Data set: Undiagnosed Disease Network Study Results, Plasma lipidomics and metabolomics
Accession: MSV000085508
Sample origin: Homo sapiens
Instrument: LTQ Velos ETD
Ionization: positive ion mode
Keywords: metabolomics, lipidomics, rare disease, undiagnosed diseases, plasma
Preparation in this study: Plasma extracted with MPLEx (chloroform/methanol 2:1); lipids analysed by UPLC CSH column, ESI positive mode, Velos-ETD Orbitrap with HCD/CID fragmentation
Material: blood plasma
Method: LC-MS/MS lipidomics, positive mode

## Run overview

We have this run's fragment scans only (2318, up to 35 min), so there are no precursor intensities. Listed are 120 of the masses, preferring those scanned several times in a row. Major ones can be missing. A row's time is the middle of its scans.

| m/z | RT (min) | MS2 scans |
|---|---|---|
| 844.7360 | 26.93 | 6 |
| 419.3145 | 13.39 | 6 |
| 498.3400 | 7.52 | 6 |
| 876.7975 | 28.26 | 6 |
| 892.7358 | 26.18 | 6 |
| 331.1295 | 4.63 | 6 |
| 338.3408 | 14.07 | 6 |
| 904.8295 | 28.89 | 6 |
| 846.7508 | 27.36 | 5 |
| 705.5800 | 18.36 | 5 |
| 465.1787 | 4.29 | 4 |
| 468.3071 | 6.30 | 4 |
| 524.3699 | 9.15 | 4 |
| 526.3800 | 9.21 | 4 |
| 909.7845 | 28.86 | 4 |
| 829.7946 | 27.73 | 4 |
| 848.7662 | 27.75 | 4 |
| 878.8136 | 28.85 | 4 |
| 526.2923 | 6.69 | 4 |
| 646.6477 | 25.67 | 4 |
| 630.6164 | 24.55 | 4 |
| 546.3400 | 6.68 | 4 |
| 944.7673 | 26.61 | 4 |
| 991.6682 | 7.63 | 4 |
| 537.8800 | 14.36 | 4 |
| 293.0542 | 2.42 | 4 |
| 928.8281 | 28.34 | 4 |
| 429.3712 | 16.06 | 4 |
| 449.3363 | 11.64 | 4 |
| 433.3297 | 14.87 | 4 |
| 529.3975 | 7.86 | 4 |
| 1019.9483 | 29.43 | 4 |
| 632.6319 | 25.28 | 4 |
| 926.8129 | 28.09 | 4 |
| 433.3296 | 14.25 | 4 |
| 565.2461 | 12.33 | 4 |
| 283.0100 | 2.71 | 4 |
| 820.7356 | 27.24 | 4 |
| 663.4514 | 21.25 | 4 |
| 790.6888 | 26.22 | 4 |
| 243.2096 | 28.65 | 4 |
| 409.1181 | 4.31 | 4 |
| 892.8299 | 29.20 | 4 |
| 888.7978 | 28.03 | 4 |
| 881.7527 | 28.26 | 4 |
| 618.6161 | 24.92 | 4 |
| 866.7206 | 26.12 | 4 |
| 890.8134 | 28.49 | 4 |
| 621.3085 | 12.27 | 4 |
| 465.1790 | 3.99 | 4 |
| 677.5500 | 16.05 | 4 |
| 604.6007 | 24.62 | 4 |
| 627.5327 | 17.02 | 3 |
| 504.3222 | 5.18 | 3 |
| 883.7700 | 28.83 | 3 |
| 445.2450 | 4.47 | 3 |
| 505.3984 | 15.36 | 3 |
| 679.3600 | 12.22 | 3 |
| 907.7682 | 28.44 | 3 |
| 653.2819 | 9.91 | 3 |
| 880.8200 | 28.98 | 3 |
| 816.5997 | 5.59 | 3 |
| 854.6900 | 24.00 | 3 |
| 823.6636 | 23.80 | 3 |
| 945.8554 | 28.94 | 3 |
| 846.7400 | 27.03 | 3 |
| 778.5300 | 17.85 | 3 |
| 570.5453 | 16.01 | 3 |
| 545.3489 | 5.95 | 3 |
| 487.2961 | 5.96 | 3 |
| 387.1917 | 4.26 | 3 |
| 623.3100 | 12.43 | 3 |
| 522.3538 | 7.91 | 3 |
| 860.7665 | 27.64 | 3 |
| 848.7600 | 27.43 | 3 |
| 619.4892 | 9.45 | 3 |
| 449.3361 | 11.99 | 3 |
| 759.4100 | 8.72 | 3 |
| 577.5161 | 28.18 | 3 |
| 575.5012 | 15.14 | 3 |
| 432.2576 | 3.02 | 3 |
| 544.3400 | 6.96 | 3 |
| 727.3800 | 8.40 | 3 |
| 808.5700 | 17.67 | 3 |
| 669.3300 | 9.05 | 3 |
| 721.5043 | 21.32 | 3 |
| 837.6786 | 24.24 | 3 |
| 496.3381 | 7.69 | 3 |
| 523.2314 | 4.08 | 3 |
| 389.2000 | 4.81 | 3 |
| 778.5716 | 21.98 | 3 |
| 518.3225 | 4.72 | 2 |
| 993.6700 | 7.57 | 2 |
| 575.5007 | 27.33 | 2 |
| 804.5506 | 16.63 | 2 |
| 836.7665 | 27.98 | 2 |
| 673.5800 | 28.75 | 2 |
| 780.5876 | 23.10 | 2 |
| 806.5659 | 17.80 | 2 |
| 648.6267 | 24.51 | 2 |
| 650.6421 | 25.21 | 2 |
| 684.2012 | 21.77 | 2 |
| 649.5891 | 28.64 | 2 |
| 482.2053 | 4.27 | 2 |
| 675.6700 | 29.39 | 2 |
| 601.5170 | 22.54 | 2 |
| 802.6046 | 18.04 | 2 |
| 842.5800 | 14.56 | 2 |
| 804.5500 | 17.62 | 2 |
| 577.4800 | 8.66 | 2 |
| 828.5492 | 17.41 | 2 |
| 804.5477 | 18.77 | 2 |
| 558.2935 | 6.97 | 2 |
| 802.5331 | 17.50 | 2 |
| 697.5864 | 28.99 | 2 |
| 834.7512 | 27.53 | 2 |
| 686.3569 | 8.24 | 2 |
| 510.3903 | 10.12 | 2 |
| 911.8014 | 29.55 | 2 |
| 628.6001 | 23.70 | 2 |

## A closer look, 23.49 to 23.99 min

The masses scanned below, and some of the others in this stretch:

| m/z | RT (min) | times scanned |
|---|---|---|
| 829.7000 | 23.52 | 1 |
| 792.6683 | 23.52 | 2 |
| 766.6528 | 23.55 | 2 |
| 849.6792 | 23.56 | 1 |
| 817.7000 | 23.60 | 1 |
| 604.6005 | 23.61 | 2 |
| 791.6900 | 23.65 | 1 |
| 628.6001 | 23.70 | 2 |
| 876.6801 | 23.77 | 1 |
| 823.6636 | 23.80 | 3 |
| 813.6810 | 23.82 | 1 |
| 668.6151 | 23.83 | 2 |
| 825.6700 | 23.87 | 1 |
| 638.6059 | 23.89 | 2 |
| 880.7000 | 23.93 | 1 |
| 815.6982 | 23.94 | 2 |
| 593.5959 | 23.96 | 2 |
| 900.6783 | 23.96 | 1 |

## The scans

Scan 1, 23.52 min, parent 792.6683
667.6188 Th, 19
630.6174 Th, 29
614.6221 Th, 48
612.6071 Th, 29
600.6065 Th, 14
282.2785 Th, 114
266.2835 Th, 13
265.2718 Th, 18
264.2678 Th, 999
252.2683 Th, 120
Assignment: Probably HexCer 42:2;O2, C48H91NO8, as [M+H-H2O]+. Estimated probability 0.82.
Annotated peaks:
614.6221: C42H80NO+
282.2785: C18H36NO+
264.2678: C18H34N+
252.2683: C17H34N+

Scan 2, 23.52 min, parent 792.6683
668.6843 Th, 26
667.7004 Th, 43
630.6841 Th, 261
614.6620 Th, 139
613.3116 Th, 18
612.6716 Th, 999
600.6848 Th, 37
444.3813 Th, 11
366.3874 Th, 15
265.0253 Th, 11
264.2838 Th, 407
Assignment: Composition C48H90NO7+; not identified further. A better scan would help confirm this. Some main peaks are unassigned, so the spectrum may be mixed.

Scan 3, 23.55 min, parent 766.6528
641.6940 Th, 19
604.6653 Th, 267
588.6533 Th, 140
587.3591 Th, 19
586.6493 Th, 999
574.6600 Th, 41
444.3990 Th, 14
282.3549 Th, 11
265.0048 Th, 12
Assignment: Composition C46H88NO7+; not identified further. A better scan would help confirm this.

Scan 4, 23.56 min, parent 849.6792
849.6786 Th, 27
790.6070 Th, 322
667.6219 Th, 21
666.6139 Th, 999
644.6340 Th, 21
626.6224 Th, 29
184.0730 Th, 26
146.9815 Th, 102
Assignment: [M+Na]+ of SM 43:2;O2, C48H95N2O6P. Estimated probability 0.96.
Annotated peaks:
849.6786: C48H95N2NaO6P+ (precursor)
790.6070: C45H86NNaO6P+
146.9815: C2H5NaO4P+

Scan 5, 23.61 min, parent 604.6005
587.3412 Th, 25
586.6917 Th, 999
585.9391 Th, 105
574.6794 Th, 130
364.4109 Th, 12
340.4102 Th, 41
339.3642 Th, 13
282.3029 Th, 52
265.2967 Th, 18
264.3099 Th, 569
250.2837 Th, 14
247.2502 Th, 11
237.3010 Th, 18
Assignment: Composition C40H78NO2+; not identified further. A better scan would help confirm this. Some main peaks are unassigned, so the spectrum may be mixed.

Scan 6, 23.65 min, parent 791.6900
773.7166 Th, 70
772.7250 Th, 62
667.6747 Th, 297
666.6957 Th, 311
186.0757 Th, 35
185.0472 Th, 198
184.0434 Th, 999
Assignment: A weak lead: PE-Cer 43:0;O2, C45H93N2O6P, [M+H]+. What was isolated is the M+2 isotope of that ion. Estimated probability 0.51.

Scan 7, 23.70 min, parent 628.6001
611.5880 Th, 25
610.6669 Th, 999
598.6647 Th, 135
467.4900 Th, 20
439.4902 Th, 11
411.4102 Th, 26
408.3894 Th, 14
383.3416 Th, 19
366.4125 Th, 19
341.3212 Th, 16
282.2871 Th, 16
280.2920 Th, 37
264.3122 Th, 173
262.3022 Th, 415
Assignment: Reads as inorganic or metal-containing ion. Estimated probability 0.80.

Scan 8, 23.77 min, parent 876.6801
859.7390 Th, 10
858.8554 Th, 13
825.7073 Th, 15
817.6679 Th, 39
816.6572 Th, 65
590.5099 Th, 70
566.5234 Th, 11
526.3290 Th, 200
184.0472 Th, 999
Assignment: Best ion formula, uncertain: C52H95NO7P+. A better scan would help confirm this. Some main peaks are unassigned, so the spectrum may be mixed.

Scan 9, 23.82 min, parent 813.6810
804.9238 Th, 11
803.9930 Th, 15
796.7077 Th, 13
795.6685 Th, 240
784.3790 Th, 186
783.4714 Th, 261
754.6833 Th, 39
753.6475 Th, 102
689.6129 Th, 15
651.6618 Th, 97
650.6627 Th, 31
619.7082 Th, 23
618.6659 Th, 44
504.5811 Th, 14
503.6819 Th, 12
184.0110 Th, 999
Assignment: Best ion formula, uncertain: C47H94N2O6P+. A better scan would help confirm this.

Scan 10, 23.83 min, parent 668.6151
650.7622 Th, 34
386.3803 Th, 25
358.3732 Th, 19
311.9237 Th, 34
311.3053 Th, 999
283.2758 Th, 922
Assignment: Composition C41H82NO5+; not identified further. A better scan would help confirm this. Some main peaks are unassigned, so the spectrum may be mixed.

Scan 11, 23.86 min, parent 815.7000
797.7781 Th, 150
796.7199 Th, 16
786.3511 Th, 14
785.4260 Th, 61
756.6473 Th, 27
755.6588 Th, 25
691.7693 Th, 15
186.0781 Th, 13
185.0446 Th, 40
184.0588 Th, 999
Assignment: Best ion formula, uncertain: C47H96N2O6P+. A better scan would help confirm this.

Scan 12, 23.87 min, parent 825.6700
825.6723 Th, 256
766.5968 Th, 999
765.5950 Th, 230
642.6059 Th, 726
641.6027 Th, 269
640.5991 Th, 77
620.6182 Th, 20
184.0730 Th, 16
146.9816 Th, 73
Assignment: Probably SM 41:1;O2, C46H93N2O6P, as [M+Na]+. What was isolated is the M+2 isotope of that ion. Estimated probability 0.77.

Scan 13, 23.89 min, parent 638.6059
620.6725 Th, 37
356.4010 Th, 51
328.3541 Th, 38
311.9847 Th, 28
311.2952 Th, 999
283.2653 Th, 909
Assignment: Best ion formula, uncertain: C40H80NO4+. A better scan would help confirm this.

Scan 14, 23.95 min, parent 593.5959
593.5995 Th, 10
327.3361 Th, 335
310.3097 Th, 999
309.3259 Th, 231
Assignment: Likely CCCCCCCCCCCCCCCCCC(=O)NCCNC(=O)CCCCCCCCCCCCCCCCC or a close isomer (C38H76N2O2, [M+H]+). Estimated probability 0.75.
Annotated peaks:
593.5995: C38H77N2O2+ (precursor)
327.3361: C20H43N2O+
310.3097: C20H40NO+
309.3259: C20H41N2+

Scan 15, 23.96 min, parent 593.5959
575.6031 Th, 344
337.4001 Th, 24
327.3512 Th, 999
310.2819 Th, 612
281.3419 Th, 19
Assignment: Best ion formula, uncertain: C38H77N2O2+. A better scan would help confirm this.

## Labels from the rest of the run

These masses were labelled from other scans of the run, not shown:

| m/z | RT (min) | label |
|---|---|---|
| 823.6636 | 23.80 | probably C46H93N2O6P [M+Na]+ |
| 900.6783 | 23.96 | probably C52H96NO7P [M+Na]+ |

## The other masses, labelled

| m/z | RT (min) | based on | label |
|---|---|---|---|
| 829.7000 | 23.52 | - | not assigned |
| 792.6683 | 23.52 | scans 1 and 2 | likely HexCer 42:2;O2, C48H91NO8 [M+H-H2O]+ |
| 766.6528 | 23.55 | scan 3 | probably C46H88NO7+ |
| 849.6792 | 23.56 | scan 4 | SM 43:2;O2, C48H95N2O6P [M+Na]+ |
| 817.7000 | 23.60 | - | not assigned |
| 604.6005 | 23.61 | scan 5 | probably C40H78NO2+ (the spectrum may be mixed) |
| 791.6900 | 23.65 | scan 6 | perhaps an isotope peak of C45H94N2O6P+ |
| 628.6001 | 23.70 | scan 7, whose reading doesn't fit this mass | not assigned |
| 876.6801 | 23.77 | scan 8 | tentatively C52H95NO7P+ (the spectrum may be mixed) |
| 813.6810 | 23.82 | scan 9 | tentatively C47H94N2O6P+ |
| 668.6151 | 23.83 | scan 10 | probably C41H82NO5+ (the spectrum may be mixed) |
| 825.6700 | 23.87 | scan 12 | perhaps an isotope peak of C46H93N2NaO6P+ |
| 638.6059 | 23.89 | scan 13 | tentatively C40H80NO4+ |
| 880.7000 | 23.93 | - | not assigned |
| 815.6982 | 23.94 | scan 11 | tentatively C47H96N2O6P+ |
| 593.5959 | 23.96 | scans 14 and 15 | likely CCCCCCCCCCCCCCCCCC(=O)NCCNC(=O)CCCCCCCCCCCCCCCCC or an isomer, C38H76N2O2 [M+H]+, usually a lab contaminant |